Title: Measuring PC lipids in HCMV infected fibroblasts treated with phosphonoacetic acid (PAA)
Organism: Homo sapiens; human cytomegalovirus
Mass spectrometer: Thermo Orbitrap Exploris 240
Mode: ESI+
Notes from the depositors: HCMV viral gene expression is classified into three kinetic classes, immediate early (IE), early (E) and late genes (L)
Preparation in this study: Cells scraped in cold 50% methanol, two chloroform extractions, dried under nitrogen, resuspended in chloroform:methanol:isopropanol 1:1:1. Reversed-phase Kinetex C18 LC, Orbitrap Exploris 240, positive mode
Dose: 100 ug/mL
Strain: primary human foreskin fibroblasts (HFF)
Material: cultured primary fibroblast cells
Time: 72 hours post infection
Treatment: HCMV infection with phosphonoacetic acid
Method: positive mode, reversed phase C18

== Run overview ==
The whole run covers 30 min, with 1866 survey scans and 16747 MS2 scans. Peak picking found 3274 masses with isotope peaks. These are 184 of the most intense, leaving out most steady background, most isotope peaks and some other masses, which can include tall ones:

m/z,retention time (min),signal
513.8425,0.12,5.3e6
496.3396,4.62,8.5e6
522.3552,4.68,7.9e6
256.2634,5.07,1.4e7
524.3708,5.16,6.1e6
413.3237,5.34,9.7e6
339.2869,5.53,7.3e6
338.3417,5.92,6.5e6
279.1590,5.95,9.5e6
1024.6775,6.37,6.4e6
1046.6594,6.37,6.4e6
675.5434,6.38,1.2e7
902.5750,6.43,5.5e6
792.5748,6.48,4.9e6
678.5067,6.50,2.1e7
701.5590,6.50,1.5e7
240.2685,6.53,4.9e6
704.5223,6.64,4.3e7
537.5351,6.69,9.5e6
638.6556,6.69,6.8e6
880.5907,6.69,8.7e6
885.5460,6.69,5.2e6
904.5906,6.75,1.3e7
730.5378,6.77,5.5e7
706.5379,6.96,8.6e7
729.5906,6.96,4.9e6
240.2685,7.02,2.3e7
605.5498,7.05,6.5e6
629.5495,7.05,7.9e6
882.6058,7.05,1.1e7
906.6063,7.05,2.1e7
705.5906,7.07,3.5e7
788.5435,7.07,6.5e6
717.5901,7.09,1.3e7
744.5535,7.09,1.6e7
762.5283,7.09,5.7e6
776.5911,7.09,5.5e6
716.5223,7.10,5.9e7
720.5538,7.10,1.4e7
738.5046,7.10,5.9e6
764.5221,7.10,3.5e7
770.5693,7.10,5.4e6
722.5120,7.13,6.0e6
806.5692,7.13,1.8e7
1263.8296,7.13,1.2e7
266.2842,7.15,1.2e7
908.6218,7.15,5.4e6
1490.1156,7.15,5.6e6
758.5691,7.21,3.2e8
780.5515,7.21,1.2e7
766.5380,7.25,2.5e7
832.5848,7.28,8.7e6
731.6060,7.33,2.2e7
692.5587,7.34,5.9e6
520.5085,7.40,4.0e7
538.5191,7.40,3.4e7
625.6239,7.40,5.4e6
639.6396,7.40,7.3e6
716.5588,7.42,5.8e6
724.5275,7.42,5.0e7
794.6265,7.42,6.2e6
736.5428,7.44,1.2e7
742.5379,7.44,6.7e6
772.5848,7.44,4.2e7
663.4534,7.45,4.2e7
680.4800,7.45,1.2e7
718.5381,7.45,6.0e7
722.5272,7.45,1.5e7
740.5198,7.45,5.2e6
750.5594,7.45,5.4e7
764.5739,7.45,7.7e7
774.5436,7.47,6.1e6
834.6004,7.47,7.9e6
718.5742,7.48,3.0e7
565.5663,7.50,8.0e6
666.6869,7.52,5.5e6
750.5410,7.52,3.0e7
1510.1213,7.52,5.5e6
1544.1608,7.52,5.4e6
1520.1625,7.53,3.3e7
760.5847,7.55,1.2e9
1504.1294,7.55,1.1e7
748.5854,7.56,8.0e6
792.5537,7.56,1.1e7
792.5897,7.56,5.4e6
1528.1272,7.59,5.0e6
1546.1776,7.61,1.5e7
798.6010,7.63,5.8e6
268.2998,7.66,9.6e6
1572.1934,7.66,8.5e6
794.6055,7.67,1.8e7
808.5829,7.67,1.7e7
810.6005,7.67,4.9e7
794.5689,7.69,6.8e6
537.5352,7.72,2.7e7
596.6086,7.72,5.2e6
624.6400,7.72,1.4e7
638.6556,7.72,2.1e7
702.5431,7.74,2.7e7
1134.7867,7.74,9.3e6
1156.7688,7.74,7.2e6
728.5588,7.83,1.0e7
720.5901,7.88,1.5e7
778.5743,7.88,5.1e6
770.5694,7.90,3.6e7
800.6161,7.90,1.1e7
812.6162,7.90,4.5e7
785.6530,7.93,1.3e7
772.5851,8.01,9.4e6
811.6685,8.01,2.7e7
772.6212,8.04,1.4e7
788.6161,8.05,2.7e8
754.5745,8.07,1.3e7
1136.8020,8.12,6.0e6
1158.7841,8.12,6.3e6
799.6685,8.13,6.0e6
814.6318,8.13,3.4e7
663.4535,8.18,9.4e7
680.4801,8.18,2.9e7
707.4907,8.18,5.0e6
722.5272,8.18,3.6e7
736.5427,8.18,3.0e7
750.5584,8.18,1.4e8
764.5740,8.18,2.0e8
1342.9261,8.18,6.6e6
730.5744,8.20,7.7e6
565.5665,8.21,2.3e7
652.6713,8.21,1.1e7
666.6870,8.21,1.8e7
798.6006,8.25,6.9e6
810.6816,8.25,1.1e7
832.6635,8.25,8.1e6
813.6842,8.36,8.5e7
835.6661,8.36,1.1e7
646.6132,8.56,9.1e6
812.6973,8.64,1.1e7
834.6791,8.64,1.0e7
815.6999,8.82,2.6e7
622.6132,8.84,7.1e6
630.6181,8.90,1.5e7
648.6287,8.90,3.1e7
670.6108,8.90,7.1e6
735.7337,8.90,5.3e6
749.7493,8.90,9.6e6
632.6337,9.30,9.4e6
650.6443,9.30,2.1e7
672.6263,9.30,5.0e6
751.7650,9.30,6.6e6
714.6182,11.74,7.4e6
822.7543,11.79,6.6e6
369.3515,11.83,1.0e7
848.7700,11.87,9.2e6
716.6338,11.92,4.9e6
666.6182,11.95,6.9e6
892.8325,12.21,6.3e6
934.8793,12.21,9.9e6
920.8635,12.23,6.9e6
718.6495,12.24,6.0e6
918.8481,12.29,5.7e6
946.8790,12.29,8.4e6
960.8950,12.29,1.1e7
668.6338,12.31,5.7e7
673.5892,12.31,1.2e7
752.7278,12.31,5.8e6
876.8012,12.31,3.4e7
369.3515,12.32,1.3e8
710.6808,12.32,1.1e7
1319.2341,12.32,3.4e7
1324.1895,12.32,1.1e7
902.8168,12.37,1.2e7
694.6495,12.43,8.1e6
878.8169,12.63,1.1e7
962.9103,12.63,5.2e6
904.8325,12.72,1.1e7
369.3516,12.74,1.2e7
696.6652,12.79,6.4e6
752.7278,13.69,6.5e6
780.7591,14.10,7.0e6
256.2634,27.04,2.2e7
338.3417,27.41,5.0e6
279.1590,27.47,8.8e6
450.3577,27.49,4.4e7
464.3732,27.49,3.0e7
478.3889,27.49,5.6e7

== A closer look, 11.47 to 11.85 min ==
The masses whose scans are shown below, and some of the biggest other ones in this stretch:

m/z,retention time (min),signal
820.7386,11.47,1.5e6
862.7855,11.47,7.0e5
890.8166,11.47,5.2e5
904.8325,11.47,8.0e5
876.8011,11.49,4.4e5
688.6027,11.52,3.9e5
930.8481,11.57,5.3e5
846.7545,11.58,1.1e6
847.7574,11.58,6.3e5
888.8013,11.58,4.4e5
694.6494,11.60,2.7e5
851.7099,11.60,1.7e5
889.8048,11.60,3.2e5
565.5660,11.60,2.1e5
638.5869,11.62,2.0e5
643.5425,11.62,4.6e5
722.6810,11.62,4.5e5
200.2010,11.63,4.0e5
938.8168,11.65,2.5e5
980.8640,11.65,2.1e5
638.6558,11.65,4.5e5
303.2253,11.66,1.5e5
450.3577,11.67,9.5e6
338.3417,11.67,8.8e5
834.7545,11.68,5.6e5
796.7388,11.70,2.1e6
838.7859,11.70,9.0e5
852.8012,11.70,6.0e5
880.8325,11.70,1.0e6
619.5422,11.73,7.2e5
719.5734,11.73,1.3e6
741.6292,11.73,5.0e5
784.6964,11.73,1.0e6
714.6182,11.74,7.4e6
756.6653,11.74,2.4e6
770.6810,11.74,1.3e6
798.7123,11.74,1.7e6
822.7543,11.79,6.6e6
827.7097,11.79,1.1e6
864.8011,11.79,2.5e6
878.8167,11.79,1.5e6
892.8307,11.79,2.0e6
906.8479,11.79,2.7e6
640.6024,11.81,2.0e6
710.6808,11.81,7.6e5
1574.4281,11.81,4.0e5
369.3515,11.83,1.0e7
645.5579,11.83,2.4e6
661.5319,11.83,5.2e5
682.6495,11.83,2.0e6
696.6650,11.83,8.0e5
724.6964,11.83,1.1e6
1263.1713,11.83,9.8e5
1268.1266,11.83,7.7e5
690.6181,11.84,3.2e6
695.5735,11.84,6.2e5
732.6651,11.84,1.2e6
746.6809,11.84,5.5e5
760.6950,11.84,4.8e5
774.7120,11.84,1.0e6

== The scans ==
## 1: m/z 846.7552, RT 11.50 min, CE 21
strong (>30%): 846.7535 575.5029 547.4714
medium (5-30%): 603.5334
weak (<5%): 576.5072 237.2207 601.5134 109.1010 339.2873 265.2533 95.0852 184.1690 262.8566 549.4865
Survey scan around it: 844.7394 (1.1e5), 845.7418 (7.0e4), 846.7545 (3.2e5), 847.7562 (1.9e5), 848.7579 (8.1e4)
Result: Lipid: TG 50:3 (C53H96O6, [M+NH4]+).
Peaks: 237.2207 = C16H29O+; 547.4714 = C35H63O4+; 575.5029 = C37H67O4+; 603.5334 = C39H71O4+; 846.7535 = C53H100NO6+ precursor

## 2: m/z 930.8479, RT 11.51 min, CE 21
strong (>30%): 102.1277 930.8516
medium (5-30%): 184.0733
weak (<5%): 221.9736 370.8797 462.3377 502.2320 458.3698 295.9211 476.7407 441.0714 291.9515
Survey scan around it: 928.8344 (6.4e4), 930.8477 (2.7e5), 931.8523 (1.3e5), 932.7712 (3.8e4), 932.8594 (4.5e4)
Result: Best ion formula, uncertain: C59H112NO6+.

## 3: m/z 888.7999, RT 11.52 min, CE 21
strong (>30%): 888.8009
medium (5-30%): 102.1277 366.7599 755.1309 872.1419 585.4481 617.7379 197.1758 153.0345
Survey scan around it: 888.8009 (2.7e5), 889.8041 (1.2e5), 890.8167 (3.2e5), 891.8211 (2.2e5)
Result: Best ion formula, uncertain: C56H106NO6+. A better scan would help confirm this.

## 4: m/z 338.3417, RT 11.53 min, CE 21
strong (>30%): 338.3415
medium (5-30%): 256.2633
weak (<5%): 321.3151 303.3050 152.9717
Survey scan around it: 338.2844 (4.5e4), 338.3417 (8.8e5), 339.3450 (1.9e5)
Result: Ion formula C22H44NO+; adduct and structure open.
Ranked candidates for C22H43NO [M+H]+: N-cyclohexylhexadecanamide, CCCCCCCCCCCCCCCC(=O)NC1CCCCC1, p=12%; not listed, p=88%
Peaks: 256.2633 = C16H34NO+ (C6H10 lost); 303.3050 = C22H39+ (H2O + NH3 lost); 321.3151 = C22H41O+ (NH3 lost); 338.3415 = C22H44NO+ precursor

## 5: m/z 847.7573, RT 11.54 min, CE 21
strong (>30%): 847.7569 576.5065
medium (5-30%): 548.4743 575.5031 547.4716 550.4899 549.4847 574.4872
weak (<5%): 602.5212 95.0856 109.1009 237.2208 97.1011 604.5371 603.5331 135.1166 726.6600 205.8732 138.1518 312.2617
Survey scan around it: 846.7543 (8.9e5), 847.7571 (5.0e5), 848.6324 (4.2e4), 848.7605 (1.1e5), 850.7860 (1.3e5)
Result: Ion formula C53H100NO6+; adduct and structure open. What was isolated is the M+1 isotope of that ion.

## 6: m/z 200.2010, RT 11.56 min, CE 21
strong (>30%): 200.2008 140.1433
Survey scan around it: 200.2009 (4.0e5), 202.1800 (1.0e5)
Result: Ion formula C12H26NO+; adduct and structure open.
Peaks: 140.1433 = C9H18N+ (C3H8O lost); 200.2008 = C12H26NO+ precursor

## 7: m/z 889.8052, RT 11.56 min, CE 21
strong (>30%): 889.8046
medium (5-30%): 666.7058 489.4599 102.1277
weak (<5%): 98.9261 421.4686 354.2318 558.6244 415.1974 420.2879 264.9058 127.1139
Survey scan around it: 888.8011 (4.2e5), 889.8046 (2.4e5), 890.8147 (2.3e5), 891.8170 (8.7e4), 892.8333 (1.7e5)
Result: Best ion formula, uncertain: C56H106NO6+. What was isolated is the M+1 isotope of that ion.

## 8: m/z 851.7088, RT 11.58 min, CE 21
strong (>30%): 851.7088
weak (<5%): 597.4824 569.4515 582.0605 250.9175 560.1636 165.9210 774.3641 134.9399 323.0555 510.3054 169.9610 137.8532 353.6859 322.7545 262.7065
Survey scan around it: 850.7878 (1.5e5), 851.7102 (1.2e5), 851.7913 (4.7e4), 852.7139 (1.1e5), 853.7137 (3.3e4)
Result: Elutes with scan 1, and together they fit one molecule, C53H96O6, as [M+NH4]+ there and [M+Na]+ here. So this ion is probably C53H96NaO6+.

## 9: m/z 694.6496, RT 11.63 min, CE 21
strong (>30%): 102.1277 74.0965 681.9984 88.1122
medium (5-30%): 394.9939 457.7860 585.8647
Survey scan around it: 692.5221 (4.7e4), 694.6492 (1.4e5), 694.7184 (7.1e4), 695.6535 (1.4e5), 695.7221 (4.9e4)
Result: Best ion formula, uncertain: C47H84NO2+.

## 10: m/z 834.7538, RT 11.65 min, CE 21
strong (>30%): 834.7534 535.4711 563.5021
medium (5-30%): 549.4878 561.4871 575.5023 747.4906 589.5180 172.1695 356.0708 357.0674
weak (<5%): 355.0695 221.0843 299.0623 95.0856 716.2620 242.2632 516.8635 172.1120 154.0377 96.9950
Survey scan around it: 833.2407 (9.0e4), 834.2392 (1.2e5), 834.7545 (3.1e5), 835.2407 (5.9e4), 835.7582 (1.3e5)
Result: Ion formula C52H100NO6+; adduct and structure open. Likely class: Glycerolipids. A better scan would help confirm this.
Peaks: 95.0856 = C7H11+; 172.1120 = C12H14N+; 172.1695 = C10H22NO+; 535.4711 = C34H63O4+; 549.4878 = C35H65O4+; 561.4871 = C36H65O4+; 563.5021 = C36H67O4+; 575.5023 = C37H67O4+; 589.5180 = C38H69O4+; 834.7534 = C52H100NO6+ precursor

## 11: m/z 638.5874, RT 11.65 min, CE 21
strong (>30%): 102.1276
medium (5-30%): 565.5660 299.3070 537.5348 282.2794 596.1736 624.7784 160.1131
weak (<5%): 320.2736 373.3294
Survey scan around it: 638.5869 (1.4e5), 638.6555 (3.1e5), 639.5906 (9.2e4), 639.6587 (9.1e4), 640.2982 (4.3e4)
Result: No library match. Tentative formulas, best first: C43H76NO2+ 0.55. The spectrum may be mixed.

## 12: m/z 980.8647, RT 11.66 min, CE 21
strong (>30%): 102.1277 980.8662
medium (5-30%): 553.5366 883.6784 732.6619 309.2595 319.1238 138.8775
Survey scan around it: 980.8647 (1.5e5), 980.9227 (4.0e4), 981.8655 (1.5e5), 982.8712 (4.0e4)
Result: Best ion formula, uncertain: C63H114NO6+.

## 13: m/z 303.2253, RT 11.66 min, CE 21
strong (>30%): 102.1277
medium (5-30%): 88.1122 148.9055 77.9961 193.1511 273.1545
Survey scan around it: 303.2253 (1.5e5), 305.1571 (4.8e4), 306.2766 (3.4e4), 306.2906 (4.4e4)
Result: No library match. Formula: undetermined.

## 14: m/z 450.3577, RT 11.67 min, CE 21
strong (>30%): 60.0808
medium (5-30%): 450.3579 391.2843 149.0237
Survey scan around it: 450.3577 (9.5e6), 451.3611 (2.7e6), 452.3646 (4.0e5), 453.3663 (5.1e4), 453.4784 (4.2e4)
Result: Ion formula C27H48NO4+; adduct and structure open.
Peaks: 60.0808 = C3H10N+; 149.0237 = C8H5O3+; 391.2843 = C24H39O4+ (C3H9N lost); 450.3579 = C27H48NO4+ precursor

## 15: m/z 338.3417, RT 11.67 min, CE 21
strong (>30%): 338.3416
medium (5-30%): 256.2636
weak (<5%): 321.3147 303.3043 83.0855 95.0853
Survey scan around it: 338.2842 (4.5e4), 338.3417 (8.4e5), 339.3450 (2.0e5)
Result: Likely formula C22H43NO ([M+H]+, ion C22H44NO+).
Ranked candidates for C22H43NO [M+H]+: N-cyclohexylhexadecanamide, CCCCCCCCCCCCCCCC(=O)NC1CCCCC1, p=11%; not listed, p=89%
Peaks: 83.0855 = C6H11+; 95.0853 = C7H11+; 256.2636 = C16H34NO+ (C6H10 lost); 303.3043 = C22H39+ (H2O + NH3 lost); 321.3147 = C22H41O+ (NH3 lost); 338.3416 = C22H44NO+ precursor

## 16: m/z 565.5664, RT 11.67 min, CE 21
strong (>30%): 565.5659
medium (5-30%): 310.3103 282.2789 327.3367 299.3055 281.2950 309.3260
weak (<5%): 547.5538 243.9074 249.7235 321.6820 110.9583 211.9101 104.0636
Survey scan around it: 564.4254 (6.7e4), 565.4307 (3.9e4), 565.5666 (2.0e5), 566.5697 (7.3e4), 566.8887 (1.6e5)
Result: [M+H]+ of C36H72N2O2; probably N-[2-(hexadecanoylamino)ethyl]octadecanamide, CCCCCCCCCCCCCCCCCC(=O)NCCNC(=O)CCCCCCCCCCCCCCC or a near isomer.
Peaks: 281.2950 = C18H37N2+; 282.2789 = C18H36NO+; 299.3055 = C18H39N2O+; 309.3260 = C20H41N2+; 310.3103 = C20H40NO+; 327.3367 = C20H43N2O+; 565.5659 = C36H73N2O2+ precursor

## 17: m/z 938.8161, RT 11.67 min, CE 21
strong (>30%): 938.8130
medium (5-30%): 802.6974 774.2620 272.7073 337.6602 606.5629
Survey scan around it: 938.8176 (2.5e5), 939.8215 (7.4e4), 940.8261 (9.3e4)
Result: Best ion formula, uncertain: C58H109NNaO6+. Another ion of the same compound would help confirm this.

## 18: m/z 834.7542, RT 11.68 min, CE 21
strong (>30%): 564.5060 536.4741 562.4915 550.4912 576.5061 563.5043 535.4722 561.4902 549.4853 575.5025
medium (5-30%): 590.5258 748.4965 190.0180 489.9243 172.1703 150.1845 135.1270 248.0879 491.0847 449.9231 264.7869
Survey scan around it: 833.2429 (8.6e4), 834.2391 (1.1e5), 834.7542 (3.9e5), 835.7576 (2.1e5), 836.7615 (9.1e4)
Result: Level 3: TG 49:2 | C52H96O6 | [M+NH4]+. Only the total of carbons and double bonds is known.
Peaks: 172.1703 = C10H22NO+; 535.4722 = C34H63O4+; 563.5043 = C36H67O4+; 575.5025 = C37H67O4+; 590.5258 = C38H70O4+•

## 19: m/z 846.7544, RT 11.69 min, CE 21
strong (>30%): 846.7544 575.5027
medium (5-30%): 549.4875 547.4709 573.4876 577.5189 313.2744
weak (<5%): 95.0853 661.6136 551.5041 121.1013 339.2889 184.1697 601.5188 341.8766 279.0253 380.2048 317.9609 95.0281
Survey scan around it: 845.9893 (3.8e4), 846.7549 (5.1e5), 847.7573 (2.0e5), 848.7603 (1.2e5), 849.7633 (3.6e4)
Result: Lipid: TG 50:3 (C53H96O6, [M+NH4]+).
Peaks: 95.0853 = C7H11+; 121.1013 = C9H13+; 184.1697 = C11H22NO+; 313.2744 = C19H37O3+; 339.2889 = C21H39O3+; 547.4709 = C35H63O4+; 549.4875 = C35H65O4+; 551.5041 = C35H67O4+; 573.4876 = C37H65O4+; 575.5027 = C37H67O4+; 577.5189 = C37H69O4+; 601.5188 = C39H69O4+; 661.6136 = C43H81O4+; 846.7544 = C53H100NO6+ precursor

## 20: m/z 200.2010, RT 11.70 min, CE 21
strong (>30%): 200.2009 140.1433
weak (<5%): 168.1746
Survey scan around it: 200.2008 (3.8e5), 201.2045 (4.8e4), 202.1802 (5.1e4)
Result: Likely formula C12H25NO ([M+H]+, ion C12H26NO+).
Peaks: 140.1433 = C9H18N+ (C3H8O lost); 200.2009 = C12H26NO+ precursor

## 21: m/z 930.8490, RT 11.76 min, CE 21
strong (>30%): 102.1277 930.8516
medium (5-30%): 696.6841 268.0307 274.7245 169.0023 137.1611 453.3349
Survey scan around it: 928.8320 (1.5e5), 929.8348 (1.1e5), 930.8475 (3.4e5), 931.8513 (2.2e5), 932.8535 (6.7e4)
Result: Best ion formula, uncertain: C59H112NO6+.
Peaks: 453.3349 = C30H45O3+; 930.8516 = C59H112NO6+ precursor

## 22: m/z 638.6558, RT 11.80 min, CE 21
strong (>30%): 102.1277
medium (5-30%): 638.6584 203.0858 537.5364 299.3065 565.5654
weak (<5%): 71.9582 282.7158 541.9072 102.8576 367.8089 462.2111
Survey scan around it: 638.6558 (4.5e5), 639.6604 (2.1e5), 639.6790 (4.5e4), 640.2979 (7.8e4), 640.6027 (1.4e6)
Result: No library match. Tentative formulas, best first: C40H84N3O2+ 0.55. Under C40H84N3O2+: peaks explained: 565.5654 C36H73N2O2+, 537.5364 C34H69N2O2+, 299.3065 C18H39N2O+, 102.1277 C6H16N+.

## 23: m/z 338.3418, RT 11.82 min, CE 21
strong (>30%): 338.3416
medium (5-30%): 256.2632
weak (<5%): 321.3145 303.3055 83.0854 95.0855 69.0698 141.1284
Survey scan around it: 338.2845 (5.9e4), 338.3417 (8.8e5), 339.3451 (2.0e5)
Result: Likely formula C22H43NO ([M+H]+, ion C22H44NO+).
Ranked candidates for C22H43NO [M+H]+: N-cyclohexylhexadecanamide, CCCCCCCCCCCCCCCC(=O)NC1CCCCC1, p=11%; not listed, p=89%
Peaks: 69.0698 = C5H9+; 83.0854 = C6H11+; 95.0855 = C7H11+; 256.2632 = C16H34NO+ (C6H10 lost); 303.3055 = C22H39+ (H2O + NH3 lost); 321.3145 = C22H41O+ (NH3 lost); 338.3416 = C22H44NO+ precursor

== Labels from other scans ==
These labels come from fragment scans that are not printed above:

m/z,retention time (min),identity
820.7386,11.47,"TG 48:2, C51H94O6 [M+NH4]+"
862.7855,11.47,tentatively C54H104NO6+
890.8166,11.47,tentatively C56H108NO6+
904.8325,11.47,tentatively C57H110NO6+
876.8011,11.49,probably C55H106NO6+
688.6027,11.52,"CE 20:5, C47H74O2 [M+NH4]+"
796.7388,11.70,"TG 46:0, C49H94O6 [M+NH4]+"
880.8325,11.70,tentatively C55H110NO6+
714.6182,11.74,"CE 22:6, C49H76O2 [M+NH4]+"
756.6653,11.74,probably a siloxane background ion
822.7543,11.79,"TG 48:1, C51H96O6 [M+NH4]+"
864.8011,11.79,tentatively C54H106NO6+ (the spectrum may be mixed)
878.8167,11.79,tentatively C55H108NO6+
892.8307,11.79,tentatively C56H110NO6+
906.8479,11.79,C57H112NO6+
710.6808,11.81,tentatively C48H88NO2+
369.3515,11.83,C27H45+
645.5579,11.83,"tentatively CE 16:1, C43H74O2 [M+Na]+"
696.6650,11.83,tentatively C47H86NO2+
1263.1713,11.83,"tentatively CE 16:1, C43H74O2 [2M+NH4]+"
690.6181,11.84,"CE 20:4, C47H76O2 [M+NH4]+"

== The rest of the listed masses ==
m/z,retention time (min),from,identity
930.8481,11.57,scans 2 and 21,tentatively C59H112NO6+
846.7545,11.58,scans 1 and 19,"TG 50:3, C53H96O6 [M+NH4]+"
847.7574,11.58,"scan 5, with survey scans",probably an isotope peak of 846.7545
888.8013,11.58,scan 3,tentatively C56H106NO6+
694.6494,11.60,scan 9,tentatively C47H84NO2+
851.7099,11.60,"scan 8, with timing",probably [M+Na]+ of the molecule that gives 846.7545 (TG 50:3)
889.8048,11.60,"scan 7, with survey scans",probably an isotope peak of 888.8013
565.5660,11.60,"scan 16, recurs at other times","likely N-[2-(hexadecanoylamino)ethyl]octadecanamide or an isomer, C36H72N2O2 [M+H]+, usually a lab contaminant (perhaps background, or a peak's tail)"
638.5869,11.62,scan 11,unlabelled
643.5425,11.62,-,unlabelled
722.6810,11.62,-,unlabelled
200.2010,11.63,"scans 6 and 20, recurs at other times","probably C12H25NO [M+H]+ (perhaps background, or a peak's tail)"
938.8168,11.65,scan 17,tentatively C58H109NNaO6+
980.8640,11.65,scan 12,tentatively C63H114NO6+
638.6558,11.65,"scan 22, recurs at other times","unlabelled (perhaps background, or a peak's tail)"
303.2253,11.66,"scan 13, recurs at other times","unlabelled (perhaps background, or a peak's tail)"
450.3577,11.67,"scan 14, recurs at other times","C27H48NO4+ (perhaps background, or a peak's tail)"
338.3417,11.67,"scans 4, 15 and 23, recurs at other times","probably C22H43NO [M+H]+ (perhaps background, or a peak's tail)"
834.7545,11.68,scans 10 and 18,"TG 49:2, C52H96O6 [M+NH4]+"
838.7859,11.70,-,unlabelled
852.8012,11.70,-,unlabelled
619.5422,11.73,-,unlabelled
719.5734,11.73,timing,probably [M+Na]+ of the molecule that gives 714.6182 (CE 22:6)
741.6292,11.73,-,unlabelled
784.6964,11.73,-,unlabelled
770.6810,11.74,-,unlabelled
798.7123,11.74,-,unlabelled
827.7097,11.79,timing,probably [M+Na]+ of the molecule that gives 822.7543 (TG 48:1)
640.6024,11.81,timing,probably [M+NH4]+ of the molecule that gives 645.5579 (tentatively CE 16:1)
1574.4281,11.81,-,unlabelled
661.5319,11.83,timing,probably [M+K]+ of the molecule that gives 645.5579 (tentatively CE 16:1)
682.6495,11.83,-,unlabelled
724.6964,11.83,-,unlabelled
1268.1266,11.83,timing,probably [2M+Na]+ of the molecule that gives 645.5579 (tentatively CE 16:1)
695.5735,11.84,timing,probably [M+Na]+ of the molecule that gives 690.6181 (CE 20:4)
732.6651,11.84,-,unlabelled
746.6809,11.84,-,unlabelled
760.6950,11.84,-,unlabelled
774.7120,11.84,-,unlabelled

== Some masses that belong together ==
- At 11.58 min, 2 masses probably come from one molecule, TG 50:3 (C53H96O6): 846.7545 [M+NH4]+ and 851.7099 [M+Na]+.
- At 11.74 min, 2 masses probably come from one molecule, CE 22:6 (C49H76O2): 714.6182 [M+NH4]+ and 719.5734 [M+Na]+.
- At 11.79 min, 2 masses probably come from one molecule, TG 48:1 (C51H96O6): 822.7543 [M+NH4]+ and 827.7097 [M+Na]+.
- At 11.83 min, 4 masses probably come from one molecule, tentatively CE 16:1 (C43H74O2): 645.5579 [M+Na]+, 640.6024 [M+NH4]+, 661.5319 [M+K]+ and 1268.1266 [2M+Na]+.
- At 11.84 min, 2 masses probably come from one molecule, CE 20:4 (C47H76O2): 690.6181 [M+NH4]+ and 695.5735 [M+Na]+.